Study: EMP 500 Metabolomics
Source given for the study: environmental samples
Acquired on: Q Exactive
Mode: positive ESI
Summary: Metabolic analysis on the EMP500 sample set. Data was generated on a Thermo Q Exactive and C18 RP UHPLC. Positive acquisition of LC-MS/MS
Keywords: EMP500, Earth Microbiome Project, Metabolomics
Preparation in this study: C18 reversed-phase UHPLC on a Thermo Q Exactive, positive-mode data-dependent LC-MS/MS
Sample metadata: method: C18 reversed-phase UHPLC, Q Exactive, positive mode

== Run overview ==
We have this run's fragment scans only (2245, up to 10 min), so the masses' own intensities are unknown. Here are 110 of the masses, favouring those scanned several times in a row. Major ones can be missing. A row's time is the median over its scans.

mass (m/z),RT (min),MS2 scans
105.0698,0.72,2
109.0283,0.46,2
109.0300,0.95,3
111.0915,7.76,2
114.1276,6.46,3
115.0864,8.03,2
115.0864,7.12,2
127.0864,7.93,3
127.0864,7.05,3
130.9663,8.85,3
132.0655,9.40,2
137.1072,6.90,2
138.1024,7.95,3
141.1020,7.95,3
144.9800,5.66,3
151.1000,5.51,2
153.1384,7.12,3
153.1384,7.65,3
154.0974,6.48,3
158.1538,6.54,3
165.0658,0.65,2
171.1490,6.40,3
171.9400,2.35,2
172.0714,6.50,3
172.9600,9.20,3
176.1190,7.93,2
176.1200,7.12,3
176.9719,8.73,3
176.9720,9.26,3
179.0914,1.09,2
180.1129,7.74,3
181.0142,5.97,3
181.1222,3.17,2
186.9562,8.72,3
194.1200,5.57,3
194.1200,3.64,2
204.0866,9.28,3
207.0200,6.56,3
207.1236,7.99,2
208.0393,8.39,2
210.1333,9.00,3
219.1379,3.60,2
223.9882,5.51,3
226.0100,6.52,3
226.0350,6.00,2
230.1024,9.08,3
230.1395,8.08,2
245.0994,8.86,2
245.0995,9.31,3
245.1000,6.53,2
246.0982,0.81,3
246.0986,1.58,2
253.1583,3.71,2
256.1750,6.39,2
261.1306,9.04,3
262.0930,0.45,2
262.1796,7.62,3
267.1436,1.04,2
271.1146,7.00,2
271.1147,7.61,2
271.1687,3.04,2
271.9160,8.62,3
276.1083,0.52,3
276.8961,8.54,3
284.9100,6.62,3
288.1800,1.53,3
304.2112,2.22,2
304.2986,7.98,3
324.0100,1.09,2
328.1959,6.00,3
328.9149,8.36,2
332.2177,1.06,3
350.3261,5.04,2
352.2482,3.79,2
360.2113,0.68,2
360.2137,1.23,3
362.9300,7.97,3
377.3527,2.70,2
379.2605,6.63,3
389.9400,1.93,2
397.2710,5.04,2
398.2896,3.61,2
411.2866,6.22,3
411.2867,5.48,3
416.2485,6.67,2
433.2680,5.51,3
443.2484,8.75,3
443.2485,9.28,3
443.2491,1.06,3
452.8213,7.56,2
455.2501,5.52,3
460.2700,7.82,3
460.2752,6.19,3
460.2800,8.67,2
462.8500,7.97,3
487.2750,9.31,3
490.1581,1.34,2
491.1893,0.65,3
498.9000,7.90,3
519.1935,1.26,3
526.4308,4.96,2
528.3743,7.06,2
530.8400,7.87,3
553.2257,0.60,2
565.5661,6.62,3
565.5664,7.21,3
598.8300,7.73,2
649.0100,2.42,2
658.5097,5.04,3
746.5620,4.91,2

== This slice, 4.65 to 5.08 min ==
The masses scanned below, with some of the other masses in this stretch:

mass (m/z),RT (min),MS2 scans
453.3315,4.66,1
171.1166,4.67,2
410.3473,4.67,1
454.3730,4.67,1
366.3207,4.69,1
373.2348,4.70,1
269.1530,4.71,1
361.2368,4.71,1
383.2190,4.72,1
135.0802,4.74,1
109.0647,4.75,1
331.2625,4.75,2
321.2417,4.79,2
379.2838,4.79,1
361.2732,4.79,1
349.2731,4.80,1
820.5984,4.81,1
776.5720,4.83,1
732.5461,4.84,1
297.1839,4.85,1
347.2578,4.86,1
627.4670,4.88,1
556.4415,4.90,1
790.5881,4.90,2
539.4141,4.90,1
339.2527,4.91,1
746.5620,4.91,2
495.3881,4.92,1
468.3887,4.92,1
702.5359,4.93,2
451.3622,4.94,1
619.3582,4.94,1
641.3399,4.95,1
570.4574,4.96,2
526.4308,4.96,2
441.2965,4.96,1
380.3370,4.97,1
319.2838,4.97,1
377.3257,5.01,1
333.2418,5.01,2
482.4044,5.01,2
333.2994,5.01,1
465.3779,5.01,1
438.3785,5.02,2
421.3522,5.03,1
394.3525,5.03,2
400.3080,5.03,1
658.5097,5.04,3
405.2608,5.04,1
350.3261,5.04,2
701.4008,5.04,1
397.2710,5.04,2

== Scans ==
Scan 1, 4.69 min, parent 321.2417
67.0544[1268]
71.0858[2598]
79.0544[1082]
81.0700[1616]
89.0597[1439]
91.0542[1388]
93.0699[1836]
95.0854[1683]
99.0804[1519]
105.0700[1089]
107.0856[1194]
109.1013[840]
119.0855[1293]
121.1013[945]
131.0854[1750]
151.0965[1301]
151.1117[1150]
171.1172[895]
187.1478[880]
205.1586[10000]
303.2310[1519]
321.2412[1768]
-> Likely formula C20H32O3 ([M+H]+, ion C20H33O3+).
Peak formulas, by exact mass:
  321.2412 = C20H33O3+ precursor
  303.2310 = C20H31O2+ loss of H2O
  205.1586 = C14H21O+ loss of C6H12O2
  187.1478 = C14H19+ loss of C6H14O3
  171.1172 = C13H15+
  151.1117 = C10H15O+ loss of C10H18O2
  131.0854 = C10H11+ loss of C10H22O3
  121.1013 = C9H13+
  119.0855 = C9H11+
  109.1013 = C8H13+
  107.0856 = C8H11+
  105.0700 = C8H9+
  99.0804 = C6H11O+
  95.0854 = C7H11+
  93.0699 = C7H9+
  91.0542 = C7H7+
  81.0700 = C6H9+
  79.0544 = C6H7+
  71.0858 = C5H11+
  67.0544 = C5H7+

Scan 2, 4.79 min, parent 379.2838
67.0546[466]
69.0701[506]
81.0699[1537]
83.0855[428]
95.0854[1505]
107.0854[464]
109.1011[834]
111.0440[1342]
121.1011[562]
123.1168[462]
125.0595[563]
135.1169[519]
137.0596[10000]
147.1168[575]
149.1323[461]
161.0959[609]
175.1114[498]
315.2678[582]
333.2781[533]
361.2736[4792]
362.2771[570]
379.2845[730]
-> Ion formula C23H39O4+; adduct and structure open.
Peak formulas, by exact mass:
  379.2845 = C23H39O4+ precursor
  361.2736 = C23H37O3+ loss of H2O
  333.2781 = C22H37O2+ loss of CH2O2
  315.2678 = C22H35O+ loss of CH2O2 + H2O
  175.1114 = C12H15O+
  161.0959 = C11H13O+
  149.1323 = C11H17+
  147.1168 = C11H15+
  137.0596 = C8H9O2+
  135.1169 = C10H15+
  125.0595 = C7H9O2+
  123.1168 = C9H15+
  121.1011 = C9H13+
  111.0440 = C6H7O2+
  109.1011 = C8H13+
  107.0854 = C8H11+
  95.0854 = C7H11+
  83.0855 = C6H11+
  81.0699 = C6H9+
  69.0701 = C5H9+
  67.0546 = C5H7+

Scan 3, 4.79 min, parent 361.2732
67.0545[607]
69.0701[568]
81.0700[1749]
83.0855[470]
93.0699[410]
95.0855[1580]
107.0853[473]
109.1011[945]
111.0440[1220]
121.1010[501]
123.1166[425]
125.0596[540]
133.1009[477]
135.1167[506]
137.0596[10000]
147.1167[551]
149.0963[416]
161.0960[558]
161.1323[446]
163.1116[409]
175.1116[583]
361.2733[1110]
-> Ion formula C23H37O3+; adduct and structure open. Possibly formed in the source.
Peak formulas, by exact mass:
  361.2733 = C23H37O3+ precursor
  175.1116 = C12H15O+ loss of C11H22O2
  163.1116 = C11H15O+ loss of C12H22O2
  161.1323 = C12H17+
  161.0960 = C11H13O+
  149.0963 = C10H13O+
  147.1167 = C11H15+
  137.0596 = C8H9O2+
  135.1167 = C10H15+
  133.1009 = C10H13+
  125.0596 = C7H9O2+
  123.1166 = C9H15+
  121.1010 = C9H13+
  111.0440 = C6H7O2+
  109.1011 = C8H13+
  107.0853 = C8H11+
  95.0855 = C7H11+
  93.0699 = C7H9+
  83.0855 = C6H11+
  81.0700 = C6H9+
  69.0701 = C5H9+
  67.0545 = C5H7+

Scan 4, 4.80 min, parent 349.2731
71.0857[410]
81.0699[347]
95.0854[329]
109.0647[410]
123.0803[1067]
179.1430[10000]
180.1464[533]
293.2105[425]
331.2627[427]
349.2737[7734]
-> Ion formula C22H37O3+; adduct and structure open.
Peak formulas, by exact mass:
  349.2737 = C22H37O3+ precursor
  331.2627 = C22H35O2+ loss of H2O
  293.2105 = C18H29O3+ loss of C4H8
  179.1430 = C12H19O+ loss of C10H18O2
  123.0803 = C8H11O+
  109.0647 = C7H9O+
  71.0857 = C5H11+

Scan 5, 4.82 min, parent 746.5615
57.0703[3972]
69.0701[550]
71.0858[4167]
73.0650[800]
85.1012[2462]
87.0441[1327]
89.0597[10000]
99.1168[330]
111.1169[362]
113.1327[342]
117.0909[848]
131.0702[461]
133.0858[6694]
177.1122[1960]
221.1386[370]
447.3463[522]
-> Likely formula C37H76O13 ([M+NH4]+, ion C37H80NO13+).
Peak formulas, by exact mass:
  177.1122 = C8H17O4+
  133.0858 = C6H13O3+
  131.0702 = C6H11O3+
  117.0909 = C6H13O2+
  89.0597 = C4H9O2+
  87.0441 = C4H7O2+
  85.1012 = C6H13+
  73.0650 = C4H9O+
  71.0858 = C5H11+
  69.0701 = C5H9+
  57.0703 = C4H9+

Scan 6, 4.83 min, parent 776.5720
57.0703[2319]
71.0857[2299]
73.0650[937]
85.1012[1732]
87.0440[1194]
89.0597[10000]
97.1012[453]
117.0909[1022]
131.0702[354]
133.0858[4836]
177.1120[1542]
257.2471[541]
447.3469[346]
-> Likely formula C38H78O14 ([M+NH4]+, ion C38H82NO14+).
Peak formulas, by exact mass:
  257.2471 = C16H33O2+
  177.1120 = C8H17O4+
  133.0858 = C6H13O3+
  117.0909 = C6H13O2+
  97.1012 = C7H13+
  89.0597 = C4H9O2+
  87.0440 = C4H7O2+
  85.1012 = C6H13+
  73.0650 = C4H9O+
  71.0857 = C5H11+
  57.0703 = C4H9+
Structure candidates for C38H78O14 [M+NH4]+, most likely first:
  0.47 CCCCCCCCCCCCOCCOCCOCCOCCOCCOCCOCCOCCOCCOCCOCCOCCOCCO
  0.53 something else

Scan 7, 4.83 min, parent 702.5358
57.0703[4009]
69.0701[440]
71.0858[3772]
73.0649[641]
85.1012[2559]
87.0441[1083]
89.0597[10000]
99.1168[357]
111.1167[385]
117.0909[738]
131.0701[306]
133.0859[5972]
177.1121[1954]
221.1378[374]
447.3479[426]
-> Likely formula C35H72O12 ([M+NH4]+, ion C35H76NO12+).
Peak formulas, by exact mass:
  177.1121 = C8H17O4+
  133.0859 = C6H13O3+
  117.0909 = C6H13O2+
  89.0597 = C4H9O2+
  87.0441 = C4H7O2+
  85.1012 = C6H13+
  73.0649 = C4H9O+
  71.0858 = C5H11+
  69.0701 = C5H9+
  57.0703 = C4H9+

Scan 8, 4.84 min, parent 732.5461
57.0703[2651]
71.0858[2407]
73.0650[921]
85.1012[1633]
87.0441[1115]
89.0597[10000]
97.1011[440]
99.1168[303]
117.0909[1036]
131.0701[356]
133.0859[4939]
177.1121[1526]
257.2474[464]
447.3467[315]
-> Likely formula C36H74O13 ([M+NH4]+, ion C36H78NO13+).
Peak formulas, by exact mass:
  257.2474 = C16H33O2+
  177.1121 = C8H17O4+
  133.0859 = C6H13O3+
  117.0909 = C6H13O2+
  97.1011 = C7H13+
  89.0597 = C4H9O2+
  87.0441 = C4H7O2+
  85.1012 = C6H13+
  73.0650 = C4H9O+
  71.0858 = C5H11+
  57.0703 = C4H9+
Structure candidates for C36H74O13 [M+NH4]+, most likely first:
  0.46 CCCCCCCCCCCCOCCOCCOCCOCCOCCOCCOCCOCCOCCOCCOCCOCCO
  0.54 something else

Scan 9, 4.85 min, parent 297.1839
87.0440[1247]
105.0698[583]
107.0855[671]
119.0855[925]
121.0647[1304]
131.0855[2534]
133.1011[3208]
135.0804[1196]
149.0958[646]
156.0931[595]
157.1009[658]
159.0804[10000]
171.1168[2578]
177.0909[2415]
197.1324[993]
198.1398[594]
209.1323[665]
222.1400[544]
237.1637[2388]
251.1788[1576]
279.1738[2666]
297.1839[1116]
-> Likely formula C20H24O2 ([M+H]+, ion C20H25O2+). Class: Prenol lipids.
Peak formulas, by exact mass:
  297.1839 = C20H25O2+ precursor
  279.1738 = C20H23O+ loss of H2O
  251.1788 = C19H23+ loss of CH2O2
  237.1637 = C18H21+ loss of C2H4O2
  209.1323 = C16H17+ loss of C4H8O2
  197.1324 = C15H17+ loss of C5H8O2
  177.0909 = C11H13O2+ loss of C9H12
  171.1168 = C13H15+ loss of C7H10O2
  159.0804 = C11H11O+ loss of C9H14O
  157.1009 = C12H13+ loss of C8H12O2
  149.0958 = C10H13O+ loss of C10H12O
  135.0804 = C9H11O+ loss of C11H14O
  133.1011 = C10H13+ loss of C10H12O2
  131.0855 = C10H11+ loss of C10H14O2
  121.0647 = C8H9O+ loss of C12H16O
  119.0855 = C9H11+ loss of C11H14O2
  107.0855 = C8H11+ loss of C12H14O2
  105.0698 = C8H9+ loss of C12H16O2
  87.0440 = C4H7O2+

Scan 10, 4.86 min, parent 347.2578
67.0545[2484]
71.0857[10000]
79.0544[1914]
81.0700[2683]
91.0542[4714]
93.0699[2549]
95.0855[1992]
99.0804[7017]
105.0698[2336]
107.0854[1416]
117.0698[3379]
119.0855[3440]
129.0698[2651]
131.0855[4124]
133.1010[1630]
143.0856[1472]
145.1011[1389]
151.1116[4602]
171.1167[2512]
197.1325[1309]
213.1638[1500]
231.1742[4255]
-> Ion formula C22H35O3+; adduct and structure open.
Peak formulas, by exact mass:
  231.1742 = C16H23O+ loss of C6H12O2
  213.1638 = C16H21+ loss of C6H14O3
  171.1167 = C13H15+ loss of C9H20O3
  151.1116 = C10H15O+ loss of C12H20O2
  145.1011 = C11H13+
  143.0856 = C11H11+
  133.1010 = C10H13+
  131.0855 = C10H11+
  129.0698 = C10H9+
  119.0855 = C9H11+
  117.0698 = C9H9+
  107.0854 = C8H11+
  105.0698 = C8H9+
  99.0804 = C6H11O+
  95.0855 = C7H11+
  93.0699 = C7H9+
  91.0542 = C7H7+
  81.0700 = C6H9+
  79.0544 = C6H7+
  71.0857 = C5H11+
  67.0545 = C5H7+

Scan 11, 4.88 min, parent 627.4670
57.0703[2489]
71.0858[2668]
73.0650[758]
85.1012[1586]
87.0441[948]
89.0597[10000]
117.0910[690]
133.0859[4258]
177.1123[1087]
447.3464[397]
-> [M+H]+ of C32H66O11; a weak lead is CCCCCCCCCCCCOCCOCCOCCOCCOCCOCCOCCOCCOCCOCCO or something close to it.
Peak formulas, by exact mass:
  177.1123 = C8H17O4+
  133.0859 = C6H13O3+
  117.0910 = C6H13O2+
  89.0597 = C4H9O2+
  87.0441 = C4H7O2+
  85.1012 = C6H13+
  73.0650 = C4H9O+
  71.0858 = C5H11+
  57.0703 = C4H9+

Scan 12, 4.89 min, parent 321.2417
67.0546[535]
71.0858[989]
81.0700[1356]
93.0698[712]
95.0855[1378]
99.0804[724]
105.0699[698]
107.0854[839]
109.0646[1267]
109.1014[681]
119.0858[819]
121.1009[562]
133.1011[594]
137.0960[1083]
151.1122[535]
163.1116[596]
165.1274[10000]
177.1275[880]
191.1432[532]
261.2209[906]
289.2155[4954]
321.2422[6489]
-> Ion formula C20H33O3+; adduct and structure open.
Peak formulas, by exact mass:
  321.2422 = C20H33O3+ precursor
  289.2155 = C19H29O2+ loss of CH4O
  261.2209 = C18H29O+ loss of C2H4O2
  191.1432 = C13H19O+ loss of C7H14O2
  177.1275 = C12H17O+ loss of C8H16O2
  165.1274 = C11H17O+ loss of C9H16O2
  163.1116 = C11H15O+ loss of C9H18O2
  151.1122 = C10H15O+ loss of C10H18O2
  137.0960 = C9H13O+ loss of C11H20O2
  133.1011 = C10H13+ loss of C10H20O3
  121.1009 = C9H13+
  119.0858 = C9H11+
  109.1014 = C8H13+
  109.0646 = C7H9O+
  107.0854 = C8H11+
  105.0699 = C8H9+
  99.0804 = C6H11O+
  95.0855 = C7H11+
  93.0698 = C7H9+
  81.0700 = C6H9+
  71.0858 = C5H11+
  67.0546 = C5H7+

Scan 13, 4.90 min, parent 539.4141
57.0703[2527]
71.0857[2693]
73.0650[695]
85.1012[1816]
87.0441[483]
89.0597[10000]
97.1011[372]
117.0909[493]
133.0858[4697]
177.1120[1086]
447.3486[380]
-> Likely Octaethylene glycol monododecyl ether, CCCCCCCCCCCCOCCOCCOCCOCCOCCOCCOCCOCCO or a close isomer (C28H58O9, [M+H]+).
Peak formulas, by exact mass:
  177.1120 = C8H17O4+
  133.0858 = C6H13O3+
  117.0909 = C6H13O2+
  89.0597 = C4H9O2+
  87.0441 = C4H7O2+
  85.1012 = C6H13+
  73.0650 = C4H9O+
  71.0857 = C5H11+
  57.0703 = C4H9+

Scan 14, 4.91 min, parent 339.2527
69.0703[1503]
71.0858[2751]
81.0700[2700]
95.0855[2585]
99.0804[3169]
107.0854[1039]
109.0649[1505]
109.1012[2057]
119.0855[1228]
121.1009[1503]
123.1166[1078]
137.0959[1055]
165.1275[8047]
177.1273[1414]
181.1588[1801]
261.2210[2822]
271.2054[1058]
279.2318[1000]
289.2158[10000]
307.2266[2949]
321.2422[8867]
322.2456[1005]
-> Likely formula C20H34O4 ([M+H]+, ion C20H35O4+).
Peak formulas, by exact mass:
  321.2422 = C20H33O3+ loss of H2O
  307.2266 = C19H31O3+ loss of CH4O
  289.2158 = C19H29O2+
  279.2318 = C18H31O2+ loss of C2H4O2
  271.2054 = C19H27O+
  261.2210 = C18H29O+ loss of C2H6O3
  181.1588 = C12H21O+ loss of C8H14O3
  177.1273 = C12H17O+ loss of C8H18O3
  165.1275 = C11H17O+ loss of C9H18O3
  137.0959 = C9H13O+
  123.1166 = C9H15+
  121.1009 = C9H13+
  119.0855 = C9H11+
  109.1012 = C8H13+
  109.0649 = C7H9O+
  107.0854 = C8H11+
  99.0804 = C6H11O+
  95.0855 = C7H11+
  81.0700 = C6H9+
  71.0858 = C5H11+
  69.0703 = C5H9+

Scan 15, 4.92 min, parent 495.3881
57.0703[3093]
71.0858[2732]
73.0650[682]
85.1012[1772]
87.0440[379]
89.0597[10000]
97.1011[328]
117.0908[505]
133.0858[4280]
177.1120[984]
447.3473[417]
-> [M+H]+ of C26H54O8; a weak lead is Dodecylheptaglycol, CCCCCCCCCCCCOCCOCCOCCOCCOCCOCCOCCO or something close to it. Class: Organooxygen compounds.
Peak formulas, by exact mass:
  177.1120 = C8H17O4+
  133.0858 = C6H13O3+
  117.0908 = C6H13O2+
  89.0597 = C4H9O2+
  85.1012 = C6H13+
  73.0650 = C4H9O+
  71.0858 = C5H11+
  57.0703 = C4H9+

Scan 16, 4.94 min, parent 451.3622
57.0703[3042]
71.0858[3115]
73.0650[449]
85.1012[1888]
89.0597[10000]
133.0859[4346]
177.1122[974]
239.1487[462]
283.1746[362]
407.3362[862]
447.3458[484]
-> [M+H]+ of C24H50O7; a weak lead is Hexaethylene glycol monododecyl ether, CCCCCCCCCCCCOCCOCCOCCOCCOCCOCCO or something close to it. Class: Organooxygen compounds.
Peak formulas, by exact mass:
  407.3362 = C22H47O6+ loss of C2H4O
  239.1487 = C10H23O6+
  85.1012 = C6H13+
  73.0650 = C4H9O+
  71.0858 = C5H11+
  57.0703 = C4H9+

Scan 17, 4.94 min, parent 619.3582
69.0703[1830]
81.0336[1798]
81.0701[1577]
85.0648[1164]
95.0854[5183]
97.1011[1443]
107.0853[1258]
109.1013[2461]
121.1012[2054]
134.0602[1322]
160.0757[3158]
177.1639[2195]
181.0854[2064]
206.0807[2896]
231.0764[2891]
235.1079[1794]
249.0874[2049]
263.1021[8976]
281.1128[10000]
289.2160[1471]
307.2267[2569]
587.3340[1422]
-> Likely formula C33H50N2O9 ([M+H]+, ion C33H51N2O9+).
Peak formulas, by exact mass:
  587.3340 = C32H47N2O8+ loss of CH4O
  307.2267 = C19H31O3+
  289.2160 = C19H29O2+
  281.1128 = C13H17N2O5+
  263.1021 = C13H15N2O4+
  249.0874 = C12H13N2O4+
  235.1079 = C12H15N2O3+
  231.0764 = C12H11N2O3+
  206.0807 = C11H12NO3+
  181.0854 = C10H13O3+
  177.1639 = C13H21+
  160.0757 = C10H10NO+
  134.0602 = C8H8NO+
  121.1012 = C9H13+
  109.1013 = C8H13+
  107.0853 = C8H11+
  97.1011 = C7H13+
  95.0854 = C7H11+
  85.0648 = C5H9O+
  81.0701 = C6H9+
  81.0336 = C5H5O+
  69.0703 = C5H9+
Structure candidates for C33H50N2O9 [M+H]+, most likely first:
  0.15 CCCCCC1CC(OC)CC(C)CC2CC(OC(=O)C=CCCc3coc(C=CCNC(=O)OC)n3)CC(CC(=O)O1)O2 (in silico)
  0.85 something else

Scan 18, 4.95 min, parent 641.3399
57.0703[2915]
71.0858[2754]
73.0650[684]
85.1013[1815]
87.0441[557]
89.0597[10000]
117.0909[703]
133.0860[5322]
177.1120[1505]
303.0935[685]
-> Appears at about the same time as scan 17, and together they fit one molecule, C33H50N2O9, as [M+H]+ there and [M+Na]+ here. That would make the ion C33H50N2NaO9+.
Peak formulas, by exact mass:
  303.0935 = C13H16N2NaO5+
  117.0909 = C6H13O2+
  87.0441 = C4H7O2+
  85.1013 = C6H13+
  73.0650 = C4H9O+
  71.0858 = C5H11+
  57.0703 = C4H9+

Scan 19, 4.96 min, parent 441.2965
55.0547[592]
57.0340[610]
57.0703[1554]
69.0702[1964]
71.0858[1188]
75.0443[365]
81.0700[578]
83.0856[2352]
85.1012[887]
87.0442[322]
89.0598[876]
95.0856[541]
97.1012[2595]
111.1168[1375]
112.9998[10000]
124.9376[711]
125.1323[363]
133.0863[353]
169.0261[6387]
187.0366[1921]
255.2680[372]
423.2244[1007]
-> Best ion formula, uncertain: C28H41O4+. A better scan would help confirm this. Some main peaks are unassigned, so the spectrum may be mixed.

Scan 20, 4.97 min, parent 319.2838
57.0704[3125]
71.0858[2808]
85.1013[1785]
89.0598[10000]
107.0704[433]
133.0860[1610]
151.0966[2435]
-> Triethylene Glycol Monododecyl Ether, C18H38O4, [M+H]+, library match (level 2). SMILES CCCCCCCCCCCCOCCOCCOCCO Chain isomers are possible.
Peak formulas, by exact mass:
  151.0966 = C6H15O4+ loss of C12H24
  107.0704 = C4H11O3+
  85.1013 = C6H13+
  71.0858 = C5H11+
  57.0704 = C4H9+

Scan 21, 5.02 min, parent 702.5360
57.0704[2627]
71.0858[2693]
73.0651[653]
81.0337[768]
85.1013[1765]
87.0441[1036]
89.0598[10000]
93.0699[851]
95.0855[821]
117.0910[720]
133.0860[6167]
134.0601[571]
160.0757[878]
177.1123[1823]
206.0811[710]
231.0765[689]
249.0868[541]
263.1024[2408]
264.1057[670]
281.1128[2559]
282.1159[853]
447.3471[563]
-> Likely formula C35H72O12 ([M+NH4]+, ion C35H76NO12+). Class: Organooxygen compounds.
Peak formulas, by exact mass:
  206.0811 = C11H12NO3+
  177.1123 = C8H17O4+
  160.0757 = C10H10NO+
  133.0860 = C6H13O3+
  117.0910 = C6H13O2+
  95.0855 = C7H11+
  93.0699 = C7H9+
  89.0598 = C4H9O2+
  87.0441 = C4H7O2+
  85.1013 = C6H13+
  81.0337 = C5H5O+
  73.0651 = C4H9O+
  71.0858 = C5H11+
  57.0704 = C4H9+

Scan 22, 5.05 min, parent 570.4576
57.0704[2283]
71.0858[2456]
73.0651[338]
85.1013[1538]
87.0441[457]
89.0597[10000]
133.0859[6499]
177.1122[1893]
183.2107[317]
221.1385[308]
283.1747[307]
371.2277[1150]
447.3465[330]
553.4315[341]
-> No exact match. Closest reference: Polidocanol, CCCCCCCCCCCCOCCOCCOCCOCCOCCOCCOCCOCCOCCO ([M+NH4]+ 600.4681), shifted by -30.0106 (-CH2O). That gives C29H60O9 ([M+NH4]+). The formula is firmer than the structure.
Peak formulas, by exact mass:
  553.4315 = C29H61O9+ loss of NH3
  283.1747 = C12H27O7+
  221.1385 = C10H21O5+
  183.2107 = C13H27+
  177.1122 = C8H17O4+
  133.0859 = C6H13O3+
  89.0597 = C4H9O2+
  87.0441 = C4H7O2+
  85.1013 = C6H13+
  73.0651 = C4H9O+
  71.0858 = C5H11+
  57.0704 = C4H9+

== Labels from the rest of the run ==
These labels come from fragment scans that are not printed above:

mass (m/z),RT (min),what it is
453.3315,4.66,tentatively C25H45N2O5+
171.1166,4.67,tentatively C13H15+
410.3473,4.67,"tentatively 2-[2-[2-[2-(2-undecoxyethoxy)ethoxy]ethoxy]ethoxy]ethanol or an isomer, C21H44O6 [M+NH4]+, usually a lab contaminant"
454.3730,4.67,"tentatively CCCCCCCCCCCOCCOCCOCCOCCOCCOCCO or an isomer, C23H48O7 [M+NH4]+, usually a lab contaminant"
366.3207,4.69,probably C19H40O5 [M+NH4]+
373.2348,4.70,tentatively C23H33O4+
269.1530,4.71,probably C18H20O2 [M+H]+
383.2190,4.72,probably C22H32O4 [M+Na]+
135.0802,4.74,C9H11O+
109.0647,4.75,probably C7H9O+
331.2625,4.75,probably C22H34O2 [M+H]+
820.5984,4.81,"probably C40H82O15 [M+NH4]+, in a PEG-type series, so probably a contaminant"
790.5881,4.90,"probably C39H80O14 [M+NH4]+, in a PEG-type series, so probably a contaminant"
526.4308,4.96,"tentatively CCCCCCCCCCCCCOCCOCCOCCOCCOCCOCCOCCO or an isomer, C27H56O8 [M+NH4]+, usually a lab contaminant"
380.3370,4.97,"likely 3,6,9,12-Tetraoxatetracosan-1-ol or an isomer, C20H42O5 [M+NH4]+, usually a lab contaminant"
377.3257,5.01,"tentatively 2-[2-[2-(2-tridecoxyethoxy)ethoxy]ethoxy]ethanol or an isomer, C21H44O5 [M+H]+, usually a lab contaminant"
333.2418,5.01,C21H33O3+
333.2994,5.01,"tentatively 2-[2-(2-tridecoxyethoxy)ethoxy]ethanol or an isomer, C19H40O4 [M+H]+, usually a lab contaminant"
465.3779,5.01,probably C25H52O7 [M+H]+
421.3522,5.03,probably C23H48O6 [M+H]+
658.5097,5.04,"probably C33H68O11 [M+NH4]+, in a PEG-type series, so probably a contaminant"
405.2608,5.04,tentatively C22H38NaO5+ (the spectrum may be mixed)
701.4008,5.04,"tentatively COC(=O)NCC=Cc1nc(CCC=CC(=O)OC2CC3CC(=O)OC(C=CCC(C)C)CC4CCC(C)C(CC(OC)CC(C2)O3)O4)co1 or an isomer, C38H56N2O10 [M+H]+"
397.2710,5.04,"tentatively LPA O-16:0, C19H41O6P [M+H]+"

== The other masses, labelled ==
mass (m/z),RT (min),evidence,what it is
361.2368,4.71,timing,probably [M+H]+ of the molecule that gives 383.2190 (C22H32O4)
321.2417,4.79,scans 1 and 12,probably C20H32O3 [M+H]+
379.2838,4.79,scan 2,C23H39O4+
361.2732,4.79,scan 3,C23H37O3+
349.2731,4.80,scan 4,C22H37O3+
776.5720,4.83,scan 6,"probably C38H78O14 [M+NH4]+, in a PEG-type series, so probably a contaminant"
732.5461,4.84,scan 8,"probably C36H74O13 [M+NH4]+, in a PEG-type series, so probably a contaminant"
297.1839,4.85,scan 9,probably C20H24O2 [M+H]+
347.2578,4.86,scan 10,C22H35O3+
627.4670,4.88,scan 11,"tentatively CCCCCCCCCCCCOCCOCCOCCOCCOCCOCCOCCOCCOCCOCCO or an isomer, C32H66O11 [M+H]+, usually a lab contaminant"
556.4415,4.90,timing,"probably [M+NH4]+ of the molecule that gives 539.4141 (likely Octaethylene glycol monododecyl ether or an isomer), usually a lab contaminant"
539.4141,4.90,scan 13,"likely Octaethylene glycol monododecyl ether or an isomer, C28H58O9 [M+H]+, usually a lab contaminant"
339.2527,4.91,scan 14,probably C20H34O4 [M+H]+
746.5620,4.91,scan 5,"probably C37H76O13 [M+NH4]+, in a PEG-type series, so probably a contaminant"
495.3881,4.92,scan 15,"tentatively Dodecylheptaglycol or an isomer, C26H54O8 [M+H]+, usually a lab contaminant"
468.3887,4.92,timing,"probably [M+NH4]+ of the molecule that gives 451.3622 (tentatively Hexaethylene glycol monododecyl ether or an isomer), usually a lab contaminant"
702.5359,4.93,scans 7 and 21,"probably C35H72O12 [M+NH4]+, in a PEG-type series, so probably a contaminant"
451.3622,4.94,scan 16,"tentatively Hexaethylene glycol monododecyl ether or an isomer, C24H50O7 [M+H]+, usually a lab contaminant"
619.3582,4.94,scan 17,probably C33H50N2O9 [M+H]+
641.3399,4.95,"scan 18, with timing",probably [M+Na]+ of the molecule that gives 619.3582 (C33H50N2O9)
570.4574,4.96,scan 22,"probably C29H60O9 [M+NH4]+, in a PEG-type series, so probably a contaminant"
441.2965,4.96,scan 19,tentatively C28H41O4+ (the spectrum may be mixed)
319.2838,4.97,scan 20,"putatively Triethylene Glycol Monododecyl Ether or an isomer, C18H38O4 [M+H]+, usually a lab contaminant"
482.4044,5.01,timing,probably [M+NH4]+ of the molecule that gives 465.3779 (C25H52O7)
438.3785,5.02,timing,probably [M+NH4]+ of the molecule that gives 421.3522 (C23H48O6)
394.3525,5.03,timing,"probably [M+NH4]+ of the molecule that gives 377.3257 (C21H44O5), usually a lab contaminant"
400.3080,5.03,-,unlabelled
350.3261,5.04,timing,"probably [M+NH4]+ of the molecule that gives 333.2994 (tentatively 2-[2-(2-tridecoxyethoxy)ethoxy]ethanol or an isomer), usually a lab contaminant"

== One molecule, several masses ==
- At 4.72 min, 2 masses probably come from one molecule, C22H32O4: 383.2190 [M+Na]+ and 361.2368 [M+H]+.
- At 4.90 min, 2 masses probably come from one molecule, likely Octaethylene glycol monododecyl ether or an isomer (C28H58O9), usually a lab contaminant: 539.4141 [M+H]+ and 556.4415 [M+NH4]+.
- At 4.94 min, 2 masses probably come from one molecule, tentatively Hexaethylene glycol monododecyl ether or an isomer (C24H50O7), usually a lab contaminant: 451.3622 [M+H]+ and 468.3887 [M+NH4]+.
- At 4.94 min, 2 masses probably come from one molecule, C33H50N2O9: 619.3582 [M+H]+ and 641.3399 [M+Na]+.
- At 5.01 min, 2 masses probably come from one molecule, tentatively 2-[2-[2-(2-tridecoxyethoxy)ethoxy]ethoxy]ethanol or an isomer (C21H44O5), usually a lab contaminant: 377.3257 [M+H]+ and 394.3525 [M+NH4]+.
- At 5.01 min, 2 masses probably come from one molecule, tentatively 2-[2-(2-tridecoxyethoxy)ethoxy]ethanol or an isomer (C19H40O4), usually a lab contaminant: 333.2994 [M+H]+ and 350.3261 [M+NH4]+.
- At 5.01 min, 2 masses probably come from one molecule, C25H52O7: 465.3779 [M+H]+ and 482.4044 [M+NH4]+.
- At 5.03 min, 2 masses probably come from one molecule, C23H48O6: 421.3522 [M+H]+ and 438.3785 [M+NH4]+.